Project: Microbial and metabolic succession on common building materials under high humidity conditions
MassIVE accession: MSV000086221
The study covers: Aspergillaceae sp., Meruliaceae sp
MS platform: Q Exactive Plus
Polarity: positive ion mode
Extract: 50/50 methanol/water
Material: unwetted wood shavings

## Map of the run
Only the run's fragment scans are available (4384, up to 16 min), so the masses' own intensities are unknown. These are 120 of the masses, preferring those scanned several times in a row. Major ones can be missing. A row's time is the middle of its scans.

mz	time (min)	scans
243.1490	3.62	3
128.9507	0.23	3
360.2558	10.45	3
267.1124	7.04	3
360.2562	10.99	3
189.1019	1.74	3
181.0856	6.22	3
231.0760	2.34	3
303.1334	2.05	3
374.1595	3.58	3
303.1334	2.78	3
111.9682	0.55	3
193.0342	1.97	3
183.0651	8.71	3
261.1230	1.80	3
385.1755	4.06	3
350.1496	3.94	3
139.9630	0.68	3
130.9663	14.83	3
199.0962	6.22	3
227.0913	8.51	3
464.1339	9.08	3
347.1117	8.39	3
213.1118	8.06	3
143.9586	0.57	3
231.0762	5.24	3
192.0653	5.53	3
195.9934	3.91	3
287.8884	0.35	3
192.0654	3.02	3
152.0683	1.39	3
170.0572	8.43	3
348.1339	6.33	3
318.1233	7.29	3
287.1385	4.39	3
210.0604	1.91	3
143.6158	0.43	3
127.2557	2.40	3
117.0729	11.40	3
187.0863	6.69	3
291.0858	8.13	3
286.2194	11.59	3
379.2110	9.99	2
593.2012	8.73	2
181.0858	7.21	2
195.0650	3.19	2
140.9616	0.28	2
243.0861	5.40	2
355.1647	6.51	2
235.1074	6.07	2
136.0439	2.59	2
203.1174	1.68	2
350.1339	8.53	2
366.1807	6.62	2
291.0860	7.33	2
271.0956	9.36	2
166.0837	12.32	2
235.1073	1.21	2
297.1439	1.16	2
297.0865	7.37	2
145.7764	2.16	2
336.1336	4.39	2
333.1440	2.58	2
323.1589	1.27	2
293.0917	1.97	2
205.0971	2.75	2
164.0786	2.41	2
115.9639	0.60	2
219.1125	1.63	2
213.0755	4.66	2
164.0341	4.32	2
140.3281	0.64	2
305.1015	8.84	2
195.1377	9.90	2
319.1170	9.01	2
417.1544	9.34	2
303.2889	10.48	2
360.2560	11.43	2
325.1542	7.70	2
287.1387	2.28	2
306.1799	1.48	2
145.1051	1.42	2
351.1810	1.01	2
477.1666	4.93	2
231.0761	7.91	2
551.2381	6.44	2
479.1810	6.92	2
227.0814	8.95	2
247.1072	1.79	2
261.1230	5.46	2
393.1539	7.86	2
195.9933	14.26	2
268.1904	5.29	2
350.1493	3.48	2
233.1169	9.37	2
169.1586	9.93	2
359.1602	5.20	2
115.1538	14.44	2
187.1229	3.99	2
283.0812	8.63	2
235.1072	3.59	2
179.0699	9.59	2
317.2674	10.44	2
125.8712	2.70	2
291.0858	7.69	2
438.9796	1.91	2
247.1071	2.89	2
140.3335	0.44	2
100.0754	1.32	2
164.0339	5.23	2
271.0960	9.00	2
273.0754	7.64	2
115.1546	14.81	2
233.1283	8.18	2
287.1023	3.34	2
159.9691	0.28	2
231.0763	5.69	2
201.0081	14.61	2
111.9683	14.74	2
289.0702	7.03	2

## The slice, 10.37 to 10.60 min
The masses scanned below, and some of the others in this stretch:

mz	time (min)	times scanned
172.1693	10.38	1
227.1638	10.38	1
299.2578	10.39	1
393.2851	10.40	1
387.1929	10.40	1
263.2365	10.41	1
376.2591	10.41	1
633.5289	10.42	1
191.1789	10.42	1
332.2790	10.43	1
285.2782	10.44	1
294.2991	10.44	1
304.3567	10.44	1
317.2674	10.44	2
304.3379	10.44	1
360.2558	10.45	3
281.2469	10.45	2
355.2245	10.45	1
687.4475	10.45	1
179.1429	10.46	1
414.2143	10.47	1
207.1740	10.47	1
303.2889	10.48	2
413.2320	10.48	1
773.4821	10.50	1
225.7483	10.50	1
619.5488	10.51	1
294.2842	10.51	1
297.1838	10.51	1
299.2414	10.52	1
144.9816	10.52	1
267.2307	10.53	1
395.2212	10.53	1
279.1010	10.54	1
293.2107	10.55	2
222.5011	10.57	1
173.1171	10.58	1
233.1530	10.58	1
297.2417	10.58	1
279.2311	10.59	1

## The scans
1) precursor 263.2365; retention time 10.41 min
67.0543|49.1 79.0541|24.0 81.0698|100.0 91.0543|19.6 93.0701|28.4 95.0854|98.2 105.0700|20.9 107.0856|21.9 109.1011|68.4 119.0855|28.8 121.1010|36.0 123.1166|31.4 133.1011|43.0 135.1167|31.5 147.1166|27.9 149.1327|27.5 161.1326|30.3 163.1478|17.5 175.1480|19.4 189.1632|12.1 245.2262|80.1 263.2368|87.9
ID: The ion is C18H31O+.
Peaks:
263.2368 C18H31O+ (precursor)
245.2262 C18H29+ loss of H2O
189.1632 C14H21+ loss of C4H10O
175.1480 C13H19+ loss of C5H12O
163.1478 C12H19+
161.1326 C12H17+
149.1327 C11H17+
147.1166 C11H15+
135.1167 C10H15+
133.1011 C10H13+
123.1166 C9H15+
121.1010 C9H13+
119.0855 C9H11+
109.1011 C8H13+
107.0856 C8H11+
105.0700 C8H9+
95.0854 C7H11+
93.0701 C7H9+
91.0543 C7H7+
81.0698 C6H9+
79.0541 C6H7+
67.0543 C5H7+

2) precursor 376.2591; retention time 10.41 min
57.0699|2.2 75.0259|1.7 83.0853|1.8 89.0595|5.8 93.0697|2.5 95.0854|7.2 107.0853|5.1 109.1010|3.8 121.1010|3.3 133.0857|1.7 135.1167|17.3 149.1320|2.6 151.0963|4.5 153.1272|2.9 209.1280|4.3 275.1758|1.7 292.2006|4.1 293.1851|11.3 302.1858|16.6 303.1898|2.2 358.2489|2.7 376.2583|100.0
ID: The ion is C21H34N3O3+.
Peaks:
376.2583 C21H34N3O3+ (precursor)
358.2489 C21H32N3O2+ loss of H2O
302.1858 C17H24N3O2+ loss of C4H10O
293.1851 C16H25N2O3+ loss of C5H9N
292.2006 C16H26N3O2+ loss of C5H8O
275.1758 C16H23N2O2+
209.1280 C11H17N2O2+
153.1272 C10H17O+
149.1320 C11H17+
135.1167 C10H15+
121.1010 C9H13+
109.1010 C8H13+
107.0853 C8H11+
95.0854 C7H11+
93.0697 C7H9+
83.0853 C6H11+
57.0699 C4H9+

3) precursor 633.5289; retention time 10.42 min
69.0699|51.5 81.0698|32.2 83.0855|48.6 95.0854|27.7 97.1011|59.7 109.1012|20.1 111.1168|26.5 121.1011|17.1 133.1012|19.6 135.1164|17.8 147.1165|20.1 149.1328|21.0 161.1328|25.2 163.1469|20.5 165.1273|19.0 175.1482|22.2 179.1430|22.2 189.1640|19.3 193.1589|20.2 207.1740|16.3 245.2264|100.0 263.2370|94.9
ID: The ion is C36H73O8+.
Ranked candidates for C18H36O4 [2M+H]+:
0.09 9,10-Dihydroxystearic acid, CCCCCCCCC(O)C(O)CCCCCCCC(=O)O
0.06 9,18-dihydroxyoctadecanoic acid, O=C(O)CCCCCCCC(O)CCCCCCCCCO
0.04 10,18-dihydroxyoctadecanoic acid, O=C(O)CCCCCCCCC(O)CCCCCCCCO
0.81 other
Peaks:
263.2370 C18H31O+
245.2264 C18H29+
207.1740 C14H23O+
193.1589 C13H21O+
189.1640 C14H21+
179.1430 C12H19O+
175.1482 C13H19+
165.1273 C11H17O+
161.1328 C12H17+
149.1328 C11H17+
147.1165 C11H15+
135.1164 C10H15+
133.1012 C10H13+
121.1011 C9H13+
111.1168 C8H15+
109.1012 C8H13+
97.1011 C7H13+
95.0854 C7H11+
83.0855 C6H11+
81.0698 C6H9+
69.0699 C5H9+

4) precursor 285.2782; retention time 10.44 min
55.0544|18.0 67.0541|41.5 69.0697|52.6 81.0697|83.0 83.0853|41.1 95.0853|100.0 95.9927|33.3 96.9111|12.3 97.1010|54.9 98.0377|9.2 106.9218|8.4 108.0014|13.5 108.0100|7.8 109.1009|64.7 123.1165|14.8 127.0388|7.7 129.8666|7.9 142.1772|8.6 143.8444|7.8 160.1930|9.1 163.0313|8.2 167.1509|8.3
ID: The ion is C18H37O2+.
Peaks:
123.1165 C9H15+
109.1009 C8H13+
97.1010 C7H13+
95.0853 C7H11+
83.0853 C6H11+
81.0697 C6H9+
69.0697 C5H9+
67.0541 C5H7+
55.0544 C4H7+

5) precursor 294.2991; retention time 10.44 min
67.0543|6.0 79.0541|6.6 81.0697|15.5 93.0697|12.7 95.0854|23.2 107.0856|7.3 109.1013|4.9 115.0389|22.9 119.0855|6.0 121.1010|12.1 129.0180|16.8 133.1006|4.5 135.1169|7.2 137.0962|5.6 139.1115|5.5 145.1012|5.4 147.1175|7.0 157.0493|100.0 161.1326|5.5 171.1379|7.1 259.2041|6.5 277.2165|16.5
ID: Low-mass fragments fit 93.0697 C7H9+, 81.0697 C6H9+, 79.0541 C6H7+, 67.0543 C5H7+.

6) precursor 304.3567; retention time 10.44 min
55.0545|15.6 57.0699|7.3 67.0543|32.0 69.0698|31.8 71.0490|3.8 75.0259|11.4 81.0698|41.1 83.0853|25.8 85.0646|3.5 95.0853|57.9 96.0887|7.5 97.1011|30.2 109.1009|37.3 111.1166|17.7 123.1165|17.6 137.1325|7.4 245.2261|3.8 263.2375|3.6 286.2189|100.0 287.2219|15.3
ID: Low-mass fragments fit 97.1011 C7H13+, 95.0853 C7H11+, 83.0853 C6H11+, 81.0698 C6H9+, 69.0698 C5H9+, 67.0543 C5H7+, 57.0699 C4H9+, 55.0545 C4H7+.

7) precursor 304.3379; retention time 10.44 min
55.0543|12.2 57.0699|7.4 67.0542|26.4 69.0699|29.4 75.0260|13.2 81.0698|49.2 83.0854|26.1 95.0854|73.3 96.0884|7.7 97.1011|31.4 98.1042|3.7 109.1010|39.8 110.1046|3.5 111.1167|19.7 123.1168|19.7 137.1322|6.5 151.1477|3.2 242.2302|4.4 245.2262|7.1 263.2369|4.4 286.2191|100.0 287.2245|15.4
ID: Low-mass fragments fit 97.1011 C7H13+, 95.0854 C7H11+, 83.0854 C6H11+, 81.0698 C6H9+, 69.0699 C5H9+, 67.0542 C5H7+, 57.0699 C4H9+, 55.0543 C4H7+.

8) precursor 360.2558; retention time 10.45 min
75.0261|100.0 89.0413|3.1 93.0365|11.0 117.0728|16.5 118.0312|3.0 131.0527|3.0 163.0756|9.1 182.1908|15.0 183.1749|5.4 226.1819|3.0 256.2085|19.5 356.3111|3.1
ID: Best ion formula, uncertain: C19H38NO3S+. Another ion of the same compound would help confirm this.
Peaks:
256.2085 C15H30NS+
183.1749 C12H23O+
182.1908 C12H24N+
163.0756 C10H11O2+
117.0728 C6H13S+
93.0365 C3H9OS+
75.0261 C3H7S+

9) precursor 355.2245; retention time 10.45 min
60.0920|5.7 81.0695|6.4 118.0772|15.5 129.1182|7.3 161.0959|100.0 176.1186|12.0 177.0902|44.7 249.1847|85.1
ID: Low-mass fragments fit 81.0695 C6H9+. Tentative formulas, best first: C23H31O3+ 0.46.

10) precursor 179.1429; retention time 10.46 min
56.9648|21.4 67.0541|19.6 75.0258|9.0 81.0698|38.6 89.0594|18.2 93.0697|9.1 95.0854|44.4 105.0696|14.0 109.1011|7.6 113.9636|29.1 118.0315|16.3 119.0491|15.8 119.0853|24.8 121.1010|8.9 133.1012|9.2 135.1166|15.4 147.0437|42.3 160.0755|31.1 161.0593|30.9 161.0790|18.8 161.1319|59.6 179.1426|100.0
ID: The ion is C12H19O+.
Peaks:
179.1426 C12H19O+ (precursor)
161.1319 C12H17+ loss of H2O
135.1166 C10H15+ loss of C2H4O
133.1012 C10H13+ loss of C2H6O
121.1010 C9H13+ loss of C3H6O
119.0853 C9H11+ loss of C3H8O
109.1011 C8H13+ loss of C4H6O
105.0696 C8H9+ loss of C4H10O
95.0854 C7H11+ loss of C5H8O
93.0697 C7H9+ loss of C5H10O
81.0698 C6H9+ loss of C6H10O
67.0541 C5H7+

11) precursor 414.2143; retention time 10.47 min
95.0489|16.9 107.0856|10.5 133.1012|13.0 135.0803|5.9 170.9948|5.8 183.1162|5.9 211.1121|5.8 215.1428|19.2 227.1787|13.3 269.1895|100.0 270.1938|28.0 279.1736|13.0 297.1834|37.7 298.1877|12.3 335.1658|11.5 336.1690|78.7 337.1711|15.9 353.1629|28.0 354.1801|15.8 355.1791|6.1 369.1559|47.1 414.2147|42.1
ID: Ion C21H33KN3O3+, likely [M+K]+ of C21H33N3O3; structure open. Another ion of the same compound would help confirm this.
Peaks:
414.2147 C21H33KN3O3+ (precursor)
369.1559 C19H26KN2O3+ loss of C2H7N
355.1791 C19H28KN2O2+ loss of C2H5NO
353.1629 C19H26KN2O2+ loss of C2H7NO
336.1690 C15H27KN3O3+ loss of C6H6
335.1658 C20H26KNO+•
279.1736 C20H23O+
269.1895 C19H25O+
227.1787 C17H23+
215.1428 C15H19O+
211.1121 C15H15O+
183.1162 C14H15+
170.9948 C7H4KN2O+
135.0803 C9H11O+
133.1012 C10H13+
107.0856 C8H11+
95.0489 C6H7O+

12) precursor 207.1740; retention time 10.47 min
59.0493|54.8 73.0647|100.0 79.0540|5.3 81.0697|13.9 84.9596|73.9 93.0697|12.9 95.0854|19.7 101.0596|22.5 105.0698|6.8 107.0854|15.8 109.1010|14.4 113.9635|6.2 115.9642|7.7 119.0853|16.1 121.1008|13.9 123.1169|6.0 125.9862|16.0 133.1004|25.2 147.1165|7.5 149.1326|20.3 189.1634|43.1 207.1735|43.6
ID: Ion C14H23O+, likely [M+H]+ of C14H22O; structure open.
Peaks:
207.1735 C14H23O+ (precursor)
189.1634 C14H21+ loss of H2O
149.1326 C11H17+ loss of C3H6O
147.1165 C11H15+ loss of C3H8O
133.1004 C10H13+ loss of C4H10O
123.1169 C9H15+ loss of C5H8O
121.1008 C9H13+ loss of C5H10O
119.0853 C9H11+ loss of C5H12O
109.1010 C8H13+ loss of C6H10O
107.0854 C8H11+
105.0698 C8H9+
95.0854 C7H11+
93.0697 C7H9+
81.0697 C6H9+
79.0540 C6H7+
73.0647 C4H9O+
59.0493 C3H7O+

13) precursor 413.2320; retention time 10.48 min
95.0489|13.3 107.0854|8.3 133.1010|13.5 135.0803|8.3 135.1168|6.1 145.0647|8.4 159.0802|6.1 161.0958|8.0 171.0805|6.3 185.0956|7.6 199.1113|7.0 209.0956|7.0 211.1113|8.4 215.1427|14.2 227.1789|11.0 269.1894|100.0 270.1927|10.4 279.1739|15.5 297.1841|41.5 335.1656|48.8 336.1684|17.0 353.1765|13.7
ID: Best ion formula, uncertain: C25H33O5+.
Peaks:
297.1841 C20H25O2+
279.1739 C20H23O+
269.1894 C19H25O+
227.1789 C17H23+
215.1427 C15H19O+
211.1113 C15H15O+
209.0956 C15H13O+
199.1113 C14H15O+
185.0956 C13H13O+
171.0805 C12H11O+
161.0958 C11H13O+
159.0802 C11H11O+
145.0647 C10H9O+
135.1168 C10H15+
135.0803 C9H11O+
133.1010 C10H13+
107.0854 C8H11+
95.0489 C6H7O+

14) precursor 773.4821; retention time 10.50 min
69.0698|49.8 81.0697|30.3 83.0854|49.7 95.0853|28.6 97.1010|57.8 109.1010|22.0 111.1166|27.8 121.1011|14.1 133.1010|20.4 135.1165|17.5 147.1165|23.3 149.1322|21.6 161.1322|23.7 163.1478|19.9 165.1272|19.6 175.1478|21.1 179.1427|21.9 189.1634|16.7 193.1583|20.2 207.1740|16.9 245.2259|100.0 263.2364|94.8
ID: Low-mass fragments fit 165.1272 C11H17O+, 163.1478 C12H19+, 161.1322 C12H17+, 149.1322 C11H17+, 147.1165 C11H15+, 135.1165 C10H15+, 133.1010 C10H13+, 121.1011 C9H13+, 111.1166 C8H15+, 109.1010 C8H13+, 97.1010 C7H13+, 95.0853 C7H11+, 83.0854 C6H11+, 81.0697 C6H9+, 69.0698 C5H9+.

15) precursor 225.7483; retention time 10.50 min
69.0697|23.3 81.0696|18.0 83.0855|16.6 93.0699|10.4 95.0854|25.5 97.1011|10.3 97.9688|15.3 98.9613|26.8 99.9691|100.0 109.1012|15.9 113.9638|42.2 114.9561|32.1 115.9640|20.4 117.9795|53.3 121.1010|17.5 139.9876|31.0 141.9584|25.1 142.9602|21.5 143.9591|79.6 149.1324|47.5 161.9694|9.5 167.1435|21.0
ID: Reads as inorganic or metal-containing ion.

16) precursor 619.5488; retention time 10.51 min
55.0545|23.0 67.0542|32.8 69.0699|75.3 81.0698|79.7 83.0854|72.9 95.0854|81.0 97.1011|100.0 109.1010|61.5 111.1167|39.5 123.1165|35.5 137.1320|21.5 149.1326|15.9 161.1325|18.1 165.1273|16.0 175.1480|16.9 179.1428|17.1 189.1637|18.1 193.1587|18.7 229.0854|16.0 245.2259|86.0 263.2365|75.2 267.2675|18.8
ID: Tentative formulas, best first: C36H75O7+ 0.53. If right, neutral C36H74O7, [M+H]+. Under C36H75O7+: fragment formulas: 267.2675 C18H35O+, 263.2365 C18H31O+, 245.2259 C18H29+, 193.1587 C13H21O+, 189.1637 C14H21+, 179.1428 C12H19O+, 175.1480 C13H19+, 165.1273 C11H17O+, 161.1325 C12H17+, 149.1326 C11H17+, 137.1320 C10H17+, 123.1165 C9H15+, 111.1167 C8H15+, 109.1010 C8H13+, 97.1011 C7H13+, 95.0854 C7H11+, 83.0854 C6H11+, 81.0698 C6H9+, 69.0699 C5H9+, 67.0542 C5H7+, 55.0545 C4H7+.

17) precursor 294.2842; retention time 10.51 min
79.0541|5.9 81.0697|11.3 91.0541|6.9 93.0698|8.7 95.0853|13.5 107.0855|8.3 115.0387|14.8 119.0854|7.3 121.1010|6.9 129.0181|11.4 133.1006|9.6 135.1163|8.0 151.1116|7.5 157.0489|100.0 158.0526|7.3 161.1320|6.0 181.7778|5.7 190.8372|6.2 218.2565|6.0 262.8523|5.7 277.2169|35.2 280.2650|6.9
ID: Low-mass fragments fit 93.0698 C7H9+, 91.0541 C7H7+, 81.0697 C6H9+, 79.0541 C6H7+.

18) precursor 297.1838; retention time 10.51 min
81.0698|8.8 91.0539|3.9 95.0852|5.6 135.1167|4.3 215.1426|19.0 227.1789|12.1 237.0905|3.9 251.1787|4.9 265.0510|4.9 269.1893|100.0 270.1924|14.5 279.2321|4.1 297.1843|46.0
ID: The ion is C20H25O2+.
Peaks:
297.1843 C20H25O2+ (precursor)
269.1893 C19H25O+ loss of CO
251.1787 C19H23+ loss of CH2O2
227.1789 C17H23+ loss of C3H2O2
215.1426 C15H19O+ loss of C5H6O
135.1167 C10H15+
95.0852 C7H11+
81.0698 C6H9+

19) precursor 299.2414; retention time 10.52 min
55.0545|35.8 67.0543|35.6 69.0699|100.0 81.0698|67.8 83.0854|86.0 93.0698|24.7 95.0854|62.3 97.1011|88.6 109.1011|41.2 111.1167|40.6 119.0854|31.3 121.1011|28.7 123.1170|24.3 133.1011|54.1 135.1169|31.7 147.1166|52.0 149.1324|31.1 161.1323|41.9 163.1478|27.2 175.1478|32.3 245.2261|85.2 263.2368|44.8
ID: Low-mass fragments fit 123.1170 C9H15+, 111.1167 C8H15+, 109.1011 C8H13+, 97.1011 C7H13+, 95.0854 C7H11+, 93.0698 C7H9+, 83.0854 C6H11+, 81.0698 C6H9+, 69.0699 C5H9+, 67.0543 C5H7+, 55.0545 C4H7+.

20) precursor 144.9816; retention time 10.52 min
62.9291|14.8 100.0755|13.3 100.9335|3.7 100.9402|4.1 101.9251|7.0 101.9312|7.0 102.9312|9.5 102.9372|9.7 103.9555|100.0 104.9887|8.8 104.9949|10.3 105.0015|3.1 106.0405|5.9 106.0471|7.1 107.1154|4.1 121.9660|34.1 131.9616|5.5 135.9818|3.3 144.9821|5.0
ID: Reads as inorganic or metal-containing ion.

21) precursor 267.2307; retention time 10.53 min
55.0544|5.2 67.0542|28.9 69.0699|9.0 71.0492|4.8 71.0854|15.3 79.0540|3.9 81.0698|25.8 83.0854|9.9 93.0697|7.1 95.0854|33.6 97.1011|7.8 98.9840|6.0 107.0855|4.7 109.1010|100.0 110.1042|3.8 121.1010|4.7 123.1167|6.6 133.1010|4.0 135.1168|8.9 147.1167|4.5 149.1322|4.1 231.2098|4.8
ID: The ion is C17H31O2+.
Peaks:
231.2098 C17H27+ loss of 2 H2O
149.1322 C11H17+
135.1168 C10H15+
133.1010 C10H13+
123.1167 C9H15+
121.1010 C9H13+
109.1010 C8H13+
107.0855 C8H11+
97.1011 C7H13+
95.0854 C7H11+
93.0697 C7H9+
83.0854 C6H11+
81.0698 C6H9+
71.0854 C5H11+
71.0492 C4H7O+
69.0699 C5H9+
67.0542 C5H7+
55.0544 C4H7+

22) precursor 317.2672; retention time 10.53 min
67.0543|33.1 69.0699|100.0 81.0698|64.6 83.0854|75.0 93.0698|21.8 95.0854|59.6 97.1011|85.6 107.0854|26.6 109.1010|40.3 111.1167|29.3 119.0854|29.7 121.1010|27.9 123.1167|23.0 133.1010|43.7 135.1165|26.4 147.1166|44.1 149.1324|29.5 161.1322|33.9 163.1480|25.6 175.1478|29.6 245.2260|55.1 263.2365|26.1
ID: Ion C18H37O4+, likely [M+H]+ of C18H36O4; structure open.
Peaks:
263.2365 C18H31O+ loss of 3 H2O
245.2260 C18H29+
163.1480 C12H19+
161.1322 C12H17+
149.1324 C11H17+
147.1166 C11H15+
135.1165 C10H15+
133.1010 C10H13+
123.1167 C9H15+
121.1010 C9H13+
119.0854 C9H11+
111.1167 C8H15+
109.1010 C8H13+
107.0854 C8H11+
97.1011 C7H13+
95.0854 C7H11+
93.0698 C7H9+
83.0854 C6H11+
81.0698 C6H9+
69.0699 C5H9+
67.0543 C5H7+

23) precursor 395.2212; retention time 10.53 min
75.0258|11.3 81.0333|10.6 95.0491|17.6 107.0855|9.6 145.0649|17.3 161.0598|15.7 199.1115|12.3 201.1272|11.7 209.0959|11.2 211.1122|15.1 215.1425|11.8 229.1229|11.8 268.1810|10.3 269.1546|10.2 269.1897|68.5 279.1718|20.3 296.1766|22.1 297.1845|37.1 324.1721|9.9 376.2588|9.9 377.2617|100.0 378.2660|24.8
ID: Best ion formula, uncertain: C25H31O4+.
Peaks:
297.1845 C20H25O2+ loss of C5H6O2
296.1766 C20H24O2+•
269.1897 C19H25O+
268.1810 C19H24O+•
229.1229 C15H17O2+
215.1425 C15H19O+
211.1122 C15H15O+
209.0959 C15H13O+
201.1272 C14H17O+
199.1115 C14H15O+
161.0598 C10H9O2+
145.0649 C10H9O+
107.0855 C8H11+
95.0491 C6H7O+
81.0333 C5H5O+

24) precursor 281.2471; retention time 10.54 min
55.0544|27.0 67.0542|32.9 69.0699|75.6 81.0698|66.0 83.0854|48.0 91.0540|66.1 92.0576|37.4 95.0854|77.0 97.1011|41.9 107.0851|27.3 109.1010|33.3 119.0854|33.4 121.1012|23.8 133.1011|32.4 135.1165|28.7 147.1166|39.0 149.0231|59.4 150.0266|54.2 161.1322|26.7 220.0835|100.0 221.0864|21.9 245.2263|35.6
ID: Elutes with scan 22, and together they fit one molecule, C18H36O4, as [M+H]+ there and [M+H-2H2O]+ here. The ion is then C18H33O2+.
Peaks:
245.2263 C18H29+ loss of 2 H2O
147.1166 C11H15+
135.1165 C10H15+
133.1011 C10H13+
121.1012 C9H13+
119.0854 C9H11+
109.1010 C8H13+
107.0851 C8H11+
97.1011 C7H13+
95.0854 C7H11+
91.0540 C7H7+
83.0854 C6H11+
81.0698 C6H9+
69.0699 C5H9+
67.0542 C5H7+
55.0544 C4H7+

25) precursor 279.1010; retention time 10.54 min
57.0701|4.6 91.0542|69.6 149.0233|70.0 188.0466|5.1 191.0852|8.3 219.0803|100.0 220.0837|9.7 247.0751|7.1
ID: The ion is C18H15O3+.
Peaks:
247.0751 C17H11O2+ loss of CH4O
219.0803 C16H11O+ loss of C2H4O2
191.0852 C15H11+ loss of C3H4O3
149.0233 C8H5O3+
91.0542 C7H7+

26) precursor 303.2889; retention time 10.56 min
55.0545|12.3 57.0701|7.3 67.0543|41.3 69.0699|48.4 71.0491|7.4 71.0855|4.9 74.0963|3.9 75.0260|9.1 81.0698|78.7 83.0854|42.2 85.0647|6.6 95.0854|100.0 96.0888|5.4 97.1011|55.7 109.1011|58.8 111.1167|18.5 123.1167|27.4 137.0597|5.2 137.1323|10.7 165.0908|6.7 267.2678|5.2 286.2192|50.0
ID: Ion C18H39O3+, likely [M+H]+ of C18H38O3; structure open.
Ranked candidates for C18H38O3 [M+H]+:
0.08 octadecane-1,4,18-triol, OCCCCCCCCCCCCCCC(O)CCCO
0.03 octadecane-1,9,18-triol, OCCCCCCCCCC(O)CCCCCCCCO
0.89 other
Peaks:
267.2678 C18H35O+ loss of 2 H2O
137.1323 C10H17+
123.1167 C9H15+
111.1167 C8H15+
109.1011 C8H13+
97.1011 C7H13+
95.0854 C7H11+
85.0647 C5H9O+
83.0854 C6H11+
81.0698 C6H9+
71.0855 C5H11+
71.0491 C4H7O+
69.0699 C5H9+
67.0543 C5H7+
57.0701 C4H9+
55.0545 C4H7+

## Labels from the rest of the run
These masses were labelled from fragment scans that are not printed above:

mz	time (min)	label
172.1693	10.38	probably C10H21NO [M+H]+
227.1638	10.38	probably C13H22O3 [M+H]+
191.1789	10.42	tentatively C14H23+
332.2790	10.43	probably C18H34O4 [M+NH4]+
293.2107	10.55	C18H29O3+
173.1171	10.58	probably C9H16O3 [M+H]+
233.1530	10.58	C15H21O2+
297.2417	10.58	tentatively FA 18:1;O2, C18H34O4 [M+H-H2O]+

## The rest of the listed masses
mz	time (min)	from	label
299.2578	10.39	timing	probably [M+H-H2O]+ of the molecule that gives 317.2674 (C18H36O4)
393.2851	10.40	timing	probably [M+NH4]+ of the molecule that gives 414.2143 (C21H33N3O3)
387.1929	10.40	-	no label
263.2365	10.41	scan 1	C18H31O+
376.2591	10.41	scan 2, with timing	probably [M+H]+ of the molecule that gives 414.2143 (C21H33N3O3)
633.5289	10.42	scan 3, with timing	probably [2M+H]+ of the molecule that gives 317.2674 (C18H36O4)
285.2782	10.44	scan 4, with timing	probably [M+H-H2O]+ of the molecule that gives 303.2889 (C18H38O3)
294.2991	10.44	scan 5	no label
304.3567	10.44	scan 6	no label
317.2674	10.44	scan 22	probably C18H36O4 [M+H]+
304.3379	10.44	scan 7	no label
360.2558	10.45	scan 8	tentatively C19H38NO3S+
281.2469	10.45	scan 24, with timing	probably [M+H-2H2O]+ of the molecule that gives 317.2674 (C18H36O4)
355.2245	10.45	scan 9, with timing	probably [M+K]+ of the molecule that gives 317.2674 (C18H36O4)
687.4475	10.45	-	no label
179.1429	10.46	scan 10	C12H19O+
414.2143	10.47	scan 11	probably C21H33N3O3 [M+K]+
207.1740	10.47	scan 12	probably C14H22O [M+H]+
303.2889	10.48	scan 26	probably C18H38O3 [M+H]+
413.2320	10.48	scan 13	tentatively C25H33O5+
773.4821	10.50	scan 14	no label
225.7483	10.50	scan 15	probably an inorganic or metal-containing ion
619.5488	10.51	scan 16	no label
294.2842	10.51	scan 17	no label
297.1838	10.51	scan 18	C20H25O2+
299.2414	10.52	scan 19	no label
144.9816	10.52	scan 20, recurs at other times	probably an inorganic or metal-containing ion (perhaps background, or a peak's tail)
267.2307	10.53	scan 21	C17H31O2+
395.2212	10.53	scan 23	tentatively C25H31O4+
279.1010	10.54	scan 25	C18H15O3+
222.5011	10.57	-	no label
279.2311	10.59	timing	probably [M+H-2H2O]+ of the molecule that gives 297.2417 (tentatively FA 18:1;O2)

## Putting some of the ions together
- At 10.44 min, 5 masses probably come from one molecule, C18H36O4: 317.2674 [M+H]+, 355.2245 [M+K]+, 299.2578 [M+H-H2O]+, 281.2469 [M+H-2H2O]+ and 633.5289 [2M+H]+.
- At 10.47 min, 3 masses probably come from one molecule, C21H33N3O3: 414.2143 [M+K]+, 376.2591 [M+H]+ and 393.2851 [M+NH4]+.
- At 10.48 min, 2 masses probably come from one molecule, C18H38O3: 303.2889 [M+H]+ and 285.2782 [M+H-H2O]+.
- At 10.58 min, 2 masses probably come from one molecule, tentatively FA 18:1;O2 (C18H34O4): 297.2417 [M+H-H2O]+ and 279.2311 [M+H-2H2O]+.